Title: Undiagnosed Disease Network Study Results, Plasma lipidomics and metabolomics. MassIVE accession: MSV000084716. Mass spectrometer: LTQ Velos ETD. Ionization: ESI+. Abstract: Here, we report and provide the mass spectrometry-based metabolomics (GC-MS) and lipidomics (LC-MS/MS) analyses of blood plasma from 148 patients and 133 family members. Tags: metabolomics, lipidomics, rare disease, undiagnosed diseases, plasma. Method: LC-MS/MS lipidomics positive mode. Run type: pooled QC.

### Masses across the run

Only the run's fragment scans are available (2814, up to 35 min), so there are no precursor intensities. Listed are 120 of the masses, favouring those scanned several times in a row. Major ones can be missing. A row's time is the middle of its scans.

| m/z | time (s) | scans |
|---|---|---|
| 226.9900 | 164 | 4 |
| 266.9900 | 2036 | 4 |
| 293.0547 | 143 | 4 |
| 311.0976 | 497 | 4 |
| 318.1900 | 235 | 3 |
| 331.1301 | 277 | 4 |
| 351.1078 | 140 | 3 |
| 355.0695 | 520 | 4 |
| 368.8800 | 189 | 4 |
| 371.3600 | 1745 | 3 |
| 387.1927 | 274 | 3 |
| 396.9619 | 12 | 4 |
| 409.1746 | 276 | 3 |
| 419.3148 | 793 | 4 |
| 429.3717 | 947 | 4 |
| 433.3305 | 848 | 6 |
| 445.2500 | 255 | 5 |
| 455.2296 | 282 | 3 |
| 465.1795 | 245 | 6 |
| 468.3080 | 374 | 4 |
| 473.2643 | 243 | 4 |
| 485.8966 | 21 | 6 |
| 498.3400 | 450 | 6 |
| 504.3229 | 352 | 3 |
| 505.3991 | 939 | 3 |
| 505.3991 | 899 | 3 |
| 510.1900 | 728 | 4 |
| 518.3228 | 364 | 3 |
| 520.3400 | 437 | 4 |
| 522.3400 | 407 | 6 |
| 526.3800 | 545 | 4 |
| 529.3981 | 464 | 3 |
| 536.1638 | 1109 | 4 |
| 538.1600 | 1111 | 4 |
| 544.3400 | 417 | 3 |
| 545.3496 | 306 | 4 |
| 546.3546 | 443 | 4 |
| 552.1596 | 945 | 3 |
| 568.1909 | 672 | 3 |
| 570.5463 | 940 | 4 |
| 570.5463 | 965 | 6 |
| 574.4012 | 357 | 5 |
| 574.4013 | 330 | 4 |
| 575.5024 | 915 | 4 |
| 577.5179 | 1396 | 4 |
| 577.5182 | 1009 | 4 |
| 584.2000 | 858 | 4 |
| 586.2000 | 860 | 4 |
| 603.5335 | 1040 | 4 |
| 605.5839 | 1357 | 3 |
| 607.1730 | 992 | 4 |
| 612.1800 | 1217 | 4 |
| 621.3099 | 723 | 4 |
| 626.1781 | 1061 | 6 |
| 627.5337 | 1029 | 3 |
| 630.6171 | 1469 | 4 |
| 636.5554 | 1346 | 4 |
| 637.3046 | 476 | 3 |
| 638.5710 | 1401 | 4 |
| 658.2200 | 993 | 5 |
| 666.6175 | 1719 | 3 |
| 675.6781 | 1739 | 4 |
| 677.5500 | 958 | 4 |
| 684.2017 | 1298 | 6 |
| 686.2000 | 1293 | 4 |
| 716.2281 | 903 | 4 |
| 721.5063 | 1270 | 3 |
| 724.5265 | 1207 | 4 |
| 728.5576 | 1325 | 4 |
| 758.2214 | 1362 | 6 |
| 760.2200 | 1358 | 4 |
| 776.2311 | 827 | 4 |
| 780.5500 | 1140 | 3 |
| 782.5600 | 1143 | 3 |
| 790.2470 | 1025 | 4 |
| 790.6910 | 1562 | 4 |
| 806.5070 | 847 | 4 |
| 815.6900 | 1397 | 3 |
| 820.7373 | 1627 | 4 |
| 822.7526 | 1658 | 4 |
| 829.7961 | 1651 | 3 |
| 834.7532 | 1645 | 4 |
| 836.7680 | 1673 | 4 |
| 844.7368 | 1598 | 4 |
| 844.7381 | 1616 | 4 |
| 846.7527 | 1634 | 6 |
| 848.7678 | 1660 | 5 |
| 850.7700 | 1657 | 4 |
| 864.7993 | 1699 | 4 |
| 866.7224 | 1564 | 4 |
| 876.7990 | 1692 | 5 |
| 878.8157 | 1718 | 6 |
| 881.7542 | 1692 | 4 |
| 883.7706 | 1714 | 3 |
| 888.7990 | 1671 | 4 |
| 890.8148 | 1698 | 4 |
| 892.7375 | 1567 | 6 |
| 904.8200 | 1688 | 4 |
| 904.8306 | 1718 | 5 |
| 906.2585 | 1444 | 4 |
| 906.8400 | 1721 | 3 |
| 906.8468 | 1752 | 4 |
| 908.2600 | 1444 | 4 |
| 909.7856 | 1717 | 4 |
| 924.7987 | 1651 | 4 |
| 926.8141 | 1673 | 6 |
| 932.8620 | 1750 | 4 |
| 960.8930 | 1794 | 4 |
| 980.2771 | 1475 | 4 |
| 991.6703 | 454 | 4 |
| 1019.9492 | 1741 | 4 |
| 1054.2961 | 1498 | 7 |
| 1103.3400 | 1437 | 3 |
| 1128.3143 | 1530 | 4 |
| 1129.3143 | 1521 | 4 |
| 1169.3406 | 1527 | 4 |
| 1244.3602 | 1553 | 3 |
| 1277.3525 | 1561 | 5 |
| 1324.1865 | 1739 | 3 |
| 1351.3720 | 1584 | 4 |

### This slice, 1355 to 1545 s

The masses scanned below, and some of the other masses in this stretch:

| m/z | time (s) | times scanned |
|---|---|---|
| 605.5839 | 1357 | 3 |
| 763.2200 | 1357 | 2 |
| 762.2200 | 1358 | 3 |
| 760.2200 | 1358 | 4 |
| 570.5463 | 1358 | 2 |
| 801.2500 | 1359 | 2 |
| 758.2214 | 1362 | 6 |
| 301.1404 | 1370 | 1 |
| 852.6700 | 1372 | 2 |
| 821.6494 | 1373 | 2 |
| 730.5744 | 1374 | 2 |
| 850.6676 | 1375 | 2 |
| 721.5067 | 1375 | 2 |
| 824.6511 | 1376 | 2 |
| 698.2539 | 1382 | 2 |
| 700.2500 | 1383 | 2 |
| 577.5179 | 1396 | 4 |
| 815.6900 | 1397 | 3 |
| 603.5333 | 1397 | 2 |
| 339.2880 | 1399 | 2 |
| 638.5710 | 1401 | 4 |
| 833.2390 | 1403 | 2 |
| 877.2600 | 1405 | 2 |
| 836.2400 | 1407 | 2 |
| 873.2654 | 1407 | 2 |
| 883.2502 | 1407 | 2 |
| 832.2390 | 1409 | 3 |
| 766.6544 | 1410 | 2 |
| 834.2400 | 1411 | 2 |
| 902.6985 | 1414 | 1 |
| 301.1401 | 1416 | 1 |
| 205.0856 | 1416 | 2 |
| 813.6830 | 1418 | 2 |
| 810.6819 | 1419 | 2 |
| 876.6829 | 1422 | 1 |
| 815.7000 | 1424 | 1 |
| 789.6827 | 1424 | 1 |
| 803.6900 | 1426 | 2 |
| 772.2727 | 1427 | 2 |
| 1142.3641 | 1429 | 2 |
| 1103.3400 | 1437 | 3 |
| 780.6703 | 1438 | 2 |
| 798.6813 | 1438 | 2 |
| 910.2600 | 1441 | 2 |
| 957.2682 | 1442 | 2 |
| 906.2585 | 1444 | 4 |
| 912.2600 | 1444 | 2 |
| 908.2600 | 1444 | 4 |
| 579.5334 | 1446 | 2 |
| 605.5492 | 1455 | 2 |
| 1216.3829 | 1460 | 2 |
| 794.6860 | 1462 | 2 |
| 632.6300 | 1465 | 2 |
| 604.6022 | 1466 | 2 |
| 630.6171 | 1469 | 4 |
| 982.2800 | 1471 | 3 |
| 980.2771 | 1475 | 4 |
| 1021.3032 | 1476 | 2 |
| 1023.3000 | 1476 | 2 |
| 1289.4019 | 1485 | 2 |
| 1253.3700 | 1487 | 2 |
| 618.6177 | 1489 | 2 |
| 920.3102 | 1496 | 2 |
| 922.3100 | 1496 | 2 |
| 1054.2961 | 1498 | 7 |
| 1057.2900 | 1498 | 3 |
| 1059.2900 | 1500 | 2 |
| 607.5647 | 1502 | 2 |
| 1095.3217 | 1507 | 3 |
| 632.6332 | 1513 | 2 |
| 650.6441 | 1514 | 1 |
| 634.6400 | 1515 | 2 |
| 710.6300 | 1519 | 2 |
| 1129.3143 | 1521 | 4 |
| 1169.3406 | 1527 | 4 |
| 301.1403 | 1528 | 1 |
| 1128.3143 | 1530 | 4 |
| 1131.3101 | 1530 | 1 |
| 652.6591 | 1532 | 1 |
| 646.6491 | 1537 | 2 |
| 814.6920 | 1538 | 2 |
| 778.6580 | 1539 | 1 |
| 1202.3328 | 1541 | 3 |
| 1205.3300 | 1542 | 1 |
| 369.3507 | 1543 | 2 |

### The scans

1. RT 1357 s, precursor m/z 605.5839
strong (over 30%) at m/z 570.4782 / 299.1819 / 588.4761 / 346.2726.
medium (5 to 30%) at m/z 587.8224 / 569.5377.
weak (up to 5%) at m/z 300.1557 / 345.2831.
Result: Reads as inorganic or metal-containing ion. A better scan would help confirm this.

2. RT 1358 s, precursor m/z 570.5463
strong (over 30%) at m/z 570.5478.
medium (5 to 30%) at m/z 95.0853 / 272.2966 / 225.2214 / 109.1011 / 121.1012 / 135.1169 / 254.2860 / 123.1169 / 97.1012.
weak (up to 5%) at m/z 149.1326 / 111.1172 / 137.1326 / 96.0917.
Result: Best ion formula, uncertain: C35H72NO4+. A better scan would help confirm this.

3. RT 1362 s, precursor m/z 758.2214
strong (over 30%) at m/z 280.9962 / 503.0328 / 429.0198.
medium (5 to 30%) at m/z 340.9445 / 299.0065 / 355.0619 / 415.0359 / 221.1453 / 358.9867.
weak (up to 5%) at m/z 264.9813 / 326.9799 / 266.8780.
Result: Reads as siloxane background ion. A better scan would help confirm this.

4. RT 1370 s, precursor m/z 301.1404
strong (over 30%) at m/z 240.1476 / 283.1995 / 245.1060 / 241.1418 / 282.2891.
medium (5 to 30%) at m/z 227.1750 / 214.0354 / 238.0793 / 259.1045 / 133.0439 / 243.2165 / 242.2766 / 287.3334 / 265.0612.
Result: Best ion formula, uncertain: C16H22NaO4+. A better scan would help confirm this.

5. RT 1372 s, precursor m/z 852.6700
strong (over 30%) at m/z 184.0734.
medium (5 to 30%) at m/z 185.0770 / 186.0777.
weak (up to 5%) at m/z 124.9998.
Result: Likely the lipid PC O-42:5 (C50H92NO7P, [M+H]+). The selected precursor is its M+2 isotope peak.

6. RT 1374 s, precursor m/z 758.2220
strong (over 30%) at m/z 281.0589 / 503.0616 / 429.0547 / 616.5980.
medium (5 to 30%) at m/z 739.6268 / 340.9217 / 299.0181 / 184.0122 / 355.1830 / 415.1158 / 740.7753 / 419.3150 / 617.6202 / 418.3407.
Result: Reads as siloxane background ion. A better scan would help confirm this.

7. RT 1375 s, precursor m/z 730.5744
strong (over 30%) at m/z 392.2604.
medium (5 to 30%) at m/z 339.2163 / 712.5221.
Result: Composition C41H81NO7P+; not identified further. A better scan would help confirm this.

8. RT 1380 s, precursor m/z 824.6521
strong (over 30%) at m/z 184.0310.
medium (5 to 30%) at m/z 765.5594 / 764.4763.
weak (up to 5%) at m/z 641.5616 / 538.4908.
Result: Likely formula C48H90NO7P ([M+H]+, ion C48H91NO7P+). A better scan would help confirm this.

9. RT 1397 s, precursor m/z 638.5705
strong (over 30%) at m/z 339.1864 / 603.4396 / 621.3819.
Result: Composition C39H76NO5+; not identified further. A better scan would help confirm this. Much of the strong signal is not assigned to this ion.

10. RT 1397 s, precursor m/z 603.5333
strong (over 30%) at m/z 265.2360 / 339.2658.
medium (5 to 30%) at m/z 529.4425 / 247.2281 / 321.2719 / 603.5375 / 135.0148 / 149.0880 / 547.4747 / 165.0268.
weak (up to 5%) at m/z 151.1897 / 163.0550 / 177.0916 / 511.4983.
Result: Best ion formula, uncertain: C39H71O4+. A better scan would help confirm this. Much of the strong signal is not assigned to this ion.

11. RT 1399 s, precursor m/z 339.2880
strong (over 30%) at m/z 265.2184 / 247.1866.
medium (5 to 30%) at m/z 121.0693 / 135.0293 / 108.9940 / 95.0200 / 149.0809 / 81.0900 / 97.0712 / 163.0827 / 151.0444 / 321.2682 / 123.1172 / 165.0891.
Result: Composition C21H39O3+; not identified further. A better scan would help confirm this. Much of the strong signal is not assigned to this ion.

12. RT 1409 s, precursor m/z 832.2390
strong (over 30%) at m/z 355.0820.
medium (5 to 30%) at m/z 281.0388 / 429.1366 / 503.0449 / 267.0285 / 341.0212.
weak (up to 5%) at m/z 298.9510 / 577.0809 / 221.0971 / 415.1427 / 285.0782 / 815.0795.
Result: Reads as siloxane background ion. A better scan would help confirm this.

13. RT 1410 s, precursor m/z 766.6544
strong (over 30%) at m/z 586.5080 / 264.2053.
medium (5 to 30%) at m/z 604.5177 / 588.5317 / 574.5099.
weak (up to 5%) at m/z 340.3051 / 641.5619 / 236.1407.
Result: Composition C46H88NO7+; not identified further. A better scan would help confirm this.

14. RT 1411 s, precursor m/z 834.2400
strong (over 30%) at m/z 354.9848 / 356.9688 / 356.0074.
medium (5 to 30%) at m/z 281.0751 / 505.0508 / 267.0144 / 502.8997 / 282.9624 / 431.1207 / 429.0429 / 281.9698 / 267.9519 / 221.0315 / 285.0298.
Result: Reads as siloxane background ion. A better scan would help confirm this.

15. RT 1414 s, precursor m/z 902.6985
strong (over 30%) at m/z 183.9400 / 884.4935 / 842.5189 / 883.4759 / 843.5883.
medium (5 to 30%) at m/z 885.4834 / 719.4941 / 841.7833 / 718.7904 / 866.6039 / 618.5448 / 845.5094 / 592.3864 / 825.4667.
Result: Best ion formula, uncertain: C54H97NO7P+. A better scan would help confirm this. Much of the strong signal is not assigned to this ion.

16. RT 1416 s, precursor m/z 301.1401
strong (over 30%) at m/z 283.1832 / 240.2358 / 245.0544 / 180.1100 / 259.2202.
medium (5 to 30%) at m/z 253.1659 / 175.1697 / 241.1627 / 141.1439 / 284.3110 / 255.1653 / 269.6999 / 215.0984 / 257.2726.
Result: Composition C16H22NaO4+; not identified further. Another ion of the same compound would help confirm this. Much of the strong signal is not assigned to this ion.

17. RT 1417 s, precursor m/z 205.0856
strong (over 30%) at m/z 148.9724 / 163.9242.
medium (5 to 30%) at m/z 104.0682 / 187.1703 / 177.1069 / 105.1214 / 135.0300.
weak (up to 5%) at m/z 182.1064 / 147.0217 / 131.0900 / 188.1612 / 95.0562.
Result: Best ion formula, uncertain: C12H13O3+. A better scan would help confirm this. Much of the strong signal is not assigned to this ion.

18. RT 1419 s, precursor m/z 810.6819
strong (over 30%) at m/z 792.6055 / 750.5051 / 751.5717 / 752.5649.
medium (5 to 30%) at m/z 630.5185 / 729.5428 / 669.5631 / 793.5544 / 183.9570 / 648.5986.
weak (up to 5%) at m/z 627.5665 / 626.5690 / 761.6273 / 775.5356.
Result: Best ion formula, uncertain: C48H92NO8+. A better scan would help confirm this. Much of the strong signal is not assigned to this ion.

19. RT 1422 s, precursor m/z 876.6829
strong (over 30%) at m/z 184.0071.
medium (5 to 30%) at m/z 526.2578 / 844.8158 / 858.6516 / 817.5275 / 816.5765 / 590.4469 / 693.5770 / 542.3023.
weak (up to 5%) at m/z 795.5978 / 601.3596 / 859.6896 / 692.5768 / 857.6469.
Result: Best ion formula, uncertain: C52H95NO7P+. A better scan would help confirm this.

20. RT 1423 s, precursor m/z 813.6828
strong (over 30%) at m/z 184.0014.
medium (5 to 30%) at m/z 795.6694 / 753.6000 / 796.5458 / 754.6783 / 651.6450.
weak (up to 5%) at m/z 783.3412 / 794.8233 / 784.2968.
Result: Likely formula C47H93N2O6P ([M+H]+, ion C47H94N2O6P+). A better scan would help confirm this.

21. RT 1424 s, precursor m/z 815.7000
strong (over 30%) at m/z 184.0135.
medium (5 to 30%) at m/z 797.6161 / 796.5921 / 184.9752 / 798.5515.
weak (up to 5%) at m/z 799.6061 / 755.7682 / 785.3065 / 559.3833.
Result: A weak lead: SM 42:1;O2, C47H95N2O6P, [M+H]+. A better scan would help confirm this.

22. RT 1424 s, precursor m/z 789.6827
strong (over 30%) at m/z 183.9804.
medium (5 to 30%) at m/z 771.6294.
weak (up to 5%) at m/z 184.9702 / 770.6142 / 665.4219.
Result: Best ion formula, uncertain: C45H94N2O6P+. A better scan would help confirm this.

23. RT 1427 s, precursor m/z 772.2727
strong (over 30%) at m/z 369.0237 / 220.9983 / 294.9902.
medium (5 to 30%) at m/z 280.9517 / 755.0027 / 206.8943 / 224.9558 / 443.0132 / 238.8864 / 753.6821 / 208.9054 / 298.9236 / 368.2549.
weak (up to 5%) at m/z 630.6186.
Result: Reads as siloxane background ion. A better scan would help confirm this.

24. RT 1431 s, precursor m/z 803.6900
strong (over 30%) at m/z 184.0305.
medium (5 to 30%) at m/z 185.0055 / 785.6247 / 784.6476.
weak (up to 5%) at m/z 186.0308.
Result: Best ion formula, uncertain: C46H94N2O6P+. The selected precursor is its M+2 isotope peak.

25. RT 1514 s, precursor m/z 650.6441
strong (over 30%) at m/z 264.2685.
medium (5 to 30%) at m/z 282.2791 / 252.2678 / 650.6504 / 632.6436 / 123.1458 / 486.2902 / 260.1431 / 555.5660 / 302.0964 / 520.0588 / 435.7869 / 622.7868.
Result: Assigned ions: 282.2791 C18H36NO+, 264.2685 C18H34N+, 252.2678 C17H34N+. Level 3: Cer 18:1;O2/24:0 | C42H83NO3 | [M+H]+.

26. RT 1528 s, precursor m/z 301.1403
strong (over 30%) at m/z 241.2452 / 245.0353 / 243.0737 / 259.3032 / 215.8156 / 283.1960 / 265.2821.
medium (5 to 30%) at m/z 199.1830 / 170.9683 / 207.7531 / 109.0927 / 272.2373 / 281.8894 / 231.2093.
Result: Best ion formula, uncertain: C16H22NaO4+. A better scan would help confirm this. Much of the strong signal is not assigned to this ion.

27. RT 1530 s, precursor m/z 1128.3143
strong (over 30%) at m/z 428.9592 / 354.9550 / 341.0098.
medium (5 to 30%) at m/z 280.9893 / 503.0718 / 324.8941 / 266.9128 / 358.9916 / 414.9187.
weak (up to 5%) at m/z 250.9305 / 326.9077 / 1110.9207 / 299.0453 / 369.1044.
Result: Reads as siloxane background ion. A better scan would help confirm this.

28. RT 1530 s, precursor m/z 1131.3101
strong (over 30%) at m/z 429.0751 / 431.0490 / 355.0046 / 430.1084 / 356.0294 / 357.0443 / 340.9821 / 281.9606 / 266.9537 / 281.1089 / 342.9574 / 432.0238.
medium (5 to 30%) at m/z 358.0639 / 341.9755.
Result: Reads as siloxane background ion. A better scan would help confirm this.

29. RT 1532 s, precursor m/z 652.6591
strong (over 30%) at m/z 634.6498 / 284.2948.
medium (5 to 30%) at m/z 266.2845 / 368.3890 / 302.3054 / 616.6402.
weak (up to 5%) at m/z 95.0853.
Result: Assigned ions: 634.6498 C42H84NO2+, 284.2948 C18H38NO+. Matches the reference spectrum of Cer 42:0;O2: C42H85NO3, ion [M+H]+.

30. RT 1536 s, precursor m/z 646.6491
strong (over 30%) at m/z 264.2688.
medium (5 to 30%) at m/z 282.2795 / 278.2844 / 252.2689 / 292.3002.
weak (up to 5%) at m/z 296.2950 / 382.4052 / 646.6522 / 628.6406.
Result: The fragments point to ceramide: Cer 18:1;O2/25:0, C43H85NO3, [M+H-H2O]+.

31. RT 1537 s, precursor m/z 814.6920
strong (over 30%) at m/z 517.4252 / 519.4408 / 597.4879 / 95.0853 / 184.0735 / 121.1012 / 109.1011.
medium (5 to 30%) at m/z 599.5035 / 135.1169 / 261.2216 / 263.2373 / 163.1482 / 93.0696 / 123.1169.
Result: Lipid: TG 48:5 (C51H88O6, [M+NH4]+).

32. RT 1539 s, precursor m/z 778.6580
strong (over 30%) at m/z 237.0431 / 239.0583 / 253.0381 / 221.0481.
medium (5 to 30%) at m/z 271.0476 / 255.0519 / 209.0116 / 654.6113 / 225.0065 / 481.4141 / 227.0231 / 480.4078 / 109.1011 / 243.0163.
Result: Small ions: 109.1011 C8H13+. No confident formula. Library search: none.

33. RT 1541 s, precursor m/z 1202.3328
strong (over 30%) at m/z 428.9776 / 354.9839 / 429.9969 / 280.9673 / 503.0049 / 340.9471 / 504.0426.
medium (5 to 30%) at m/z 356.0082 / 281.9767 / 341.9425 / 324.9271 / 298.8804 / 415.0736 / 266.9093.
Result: Reads as siloxane background ion. A better scan would help confirm this.

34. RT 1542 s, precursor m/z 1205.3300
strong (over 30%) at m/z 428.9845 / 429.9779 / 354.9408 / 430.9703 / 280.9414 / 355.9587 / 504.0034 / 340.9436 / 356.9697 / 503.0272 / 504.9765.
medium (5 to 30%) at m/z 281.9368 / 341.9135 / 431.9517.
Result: Reads as siloxane background ion. A better scan would help confirm this.

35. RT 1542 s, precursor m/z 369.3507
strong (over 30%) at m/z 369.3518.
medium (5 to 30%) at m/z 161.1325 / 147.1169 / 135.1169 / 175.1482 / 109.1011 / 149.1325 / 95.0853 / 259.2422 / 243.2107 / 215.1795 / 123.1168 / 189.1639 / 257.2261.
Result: Assigned product ions: 175.1482 C13H19+, 161.1325 C12H17+, 147.1169 C11H15+, 135.1169 C10H15+. Composition C27H45+; not identified further. Class: Steroids and steroid derivatives.

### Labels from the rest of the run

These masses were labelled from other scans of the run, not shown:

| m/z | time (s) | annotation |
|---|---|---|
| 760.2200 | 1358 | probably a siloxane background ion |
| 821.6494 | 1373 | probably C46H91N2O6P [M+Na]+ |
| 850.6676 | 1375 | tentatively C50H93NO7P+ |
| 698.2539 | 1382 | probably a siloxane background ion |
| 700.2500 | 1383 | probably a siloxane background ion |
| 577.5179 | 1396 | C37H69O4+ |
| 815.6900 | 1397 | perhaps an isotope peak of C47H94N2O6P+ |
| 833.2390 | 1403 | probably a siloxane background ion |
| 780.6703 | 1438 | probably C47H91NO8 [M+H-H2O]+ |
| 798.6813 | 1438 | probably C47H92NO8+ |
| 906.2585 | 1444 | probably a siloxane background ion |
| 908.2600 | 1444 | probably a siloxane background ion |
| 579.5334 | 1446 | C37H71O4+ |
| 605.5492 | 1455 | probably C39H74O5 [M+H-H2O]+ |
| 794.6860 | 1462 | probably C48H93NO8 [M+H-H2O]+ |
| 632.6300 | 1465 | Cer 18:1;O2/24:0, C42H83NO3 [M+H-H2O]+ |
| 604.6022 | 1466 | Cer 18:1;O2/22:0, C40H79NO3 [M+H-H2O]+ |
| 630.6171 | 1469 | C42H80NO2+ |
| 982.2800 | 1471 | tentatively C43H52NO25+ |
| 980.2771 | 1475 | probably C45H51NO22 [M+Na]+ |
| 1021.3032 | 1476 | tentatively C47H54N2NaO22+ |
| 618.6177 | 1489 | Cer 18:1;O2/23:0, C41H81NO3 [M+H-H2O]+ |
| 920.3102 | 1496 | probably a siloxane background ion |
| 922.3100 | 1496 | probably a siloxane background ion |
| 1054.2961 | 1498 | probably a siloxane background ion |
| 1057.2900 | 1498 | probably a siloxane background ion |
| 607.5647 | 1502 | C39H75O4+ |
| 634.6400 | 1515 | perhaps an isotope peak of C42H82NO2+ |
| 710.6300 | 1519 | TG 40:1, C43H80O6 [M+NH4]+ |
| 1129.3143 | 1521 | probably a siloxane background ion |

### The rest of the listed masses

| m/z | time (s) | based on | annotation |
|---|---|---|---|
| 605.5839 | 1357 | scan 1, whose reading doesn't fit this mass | unlabelled |
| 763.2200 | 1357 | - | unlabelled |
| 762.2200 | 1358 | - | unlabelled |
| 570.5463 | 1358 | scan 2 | tentatively C35H72NO4+ |
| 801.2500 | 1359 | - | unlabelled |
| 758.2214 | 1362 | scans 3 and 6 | probably a siloxane background ion |
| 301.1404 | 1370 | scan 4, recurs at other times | tentatively C16H22NaO4+ (perhaps background, or a peak's tail) |
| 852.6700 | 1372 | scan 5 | perhaps an isotope peak of C50H93NO7P+ |
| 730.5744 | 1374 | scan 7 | probably C41H81NO7P+ |
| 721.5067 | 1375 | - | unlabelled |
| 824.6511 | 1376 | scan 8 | probably C48H90NO7P [M+H]+ |
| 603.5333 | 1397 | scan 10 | tentatively C39H71O4+ (the spectrum may be mixed) |
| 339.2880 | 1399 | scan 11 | probably C21H39O3+ (the spectrum may be mixed) |
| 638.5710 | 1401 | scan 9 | probably C39H76NO5+ (the spectrum may be mixed) |
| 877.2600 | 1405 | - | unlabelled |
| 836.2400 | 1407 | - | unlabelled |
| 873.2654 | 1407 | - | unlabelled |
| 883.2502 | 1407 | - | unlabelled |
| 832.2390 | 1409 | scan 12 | probably a siloxane background ion |
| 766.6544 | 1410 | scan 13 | probably C46H88NO7+ |
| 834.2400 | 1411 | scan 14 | probably a siloxane background ion |
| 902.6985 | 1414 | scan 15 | tentatively C54H97NO7P+ (the spectrum may be mixed) |
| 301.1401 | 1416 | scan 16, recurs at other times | probably C16H22NaO4+ (the spectrum may be mixed) (perhaps background, or a peak's tail) |
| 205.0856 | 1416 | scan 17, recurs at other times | tentatively C12H13O3+ (the spectrum may be mixed) (perhaps background, or a peak's tail) |
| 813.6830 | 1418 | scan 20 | probably C47H93N2O6P [M+H]+ |
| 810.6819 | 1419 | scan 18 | tentatively C48H92NO8+ (the spectrum may be mixed) |
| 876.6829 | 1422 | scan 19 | tentatively C52H95NO7P+ |
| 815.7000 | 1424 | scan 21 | tentatively SM 42:1;O2, C47H95N2O6P [M+H]+ |
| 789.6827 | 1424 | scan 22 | tentatively C45H94N2O6P+ |
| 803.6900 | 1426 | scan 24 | perhaps an isotope peak of C46H94N2O6P+ |
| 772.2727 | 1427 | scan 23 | probably a siloxane background ion |
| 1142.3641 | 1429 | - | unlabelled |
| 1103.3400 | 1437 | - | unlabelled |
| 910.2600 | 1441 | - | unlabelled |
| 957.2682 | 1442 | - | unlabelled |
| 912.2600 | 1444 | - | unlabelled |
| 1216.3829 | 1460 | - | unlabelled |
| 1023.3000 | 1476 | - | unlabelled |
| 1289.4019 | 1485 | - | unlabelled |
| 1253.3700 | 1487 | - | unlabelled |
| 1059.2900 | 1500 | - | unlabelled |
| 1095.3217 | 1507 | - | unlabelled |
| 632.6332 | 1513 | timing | probably [M+H-H2O]+ of the molecule that gives 650.6441 (Cer 18:1;O2/24:0) |
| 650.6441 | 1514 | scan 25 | Cer 18:1;O2/24:0, C42H83NO3 [M+H]+ |
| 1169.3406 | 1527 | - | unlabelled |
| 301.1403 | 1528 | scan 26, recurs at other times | tentatively C16H22NaO4+ (the spectrum may be mixed) (perhaps background, or a peak's tail) |
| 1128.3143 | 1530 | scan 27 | probably a siloxane background ion |
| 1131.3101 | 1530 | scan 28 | probably a siloxane background ion |
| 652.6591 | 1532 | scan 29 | putatively Cer 42:0;O2, C42H85NO3 [M+H]+ |
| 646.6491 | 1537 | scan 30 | Cer 18:1;O2/25:0, C43H85NO3 [M+H-H2O]+ |
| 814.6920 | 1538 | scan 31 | TG 48:5, C51H88O6 [M+NH4]+ |
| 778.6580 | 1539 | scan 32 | unlabelled |
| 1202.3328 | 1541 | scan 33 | probably a siloxane background ion |
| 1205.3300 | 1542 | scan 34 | probably a siloxane background ion |
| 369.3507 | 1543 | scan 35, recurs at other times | C27H45+ (perhaps background, or a peak's tail) |

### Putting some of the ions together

- At 1514 s, 2 masses probably come from one molecule, Cer 18:1;O2/24:0 (C42H83NO3): 650.6441 [M+H]+ and 632.6332 [M+H-H2O]+.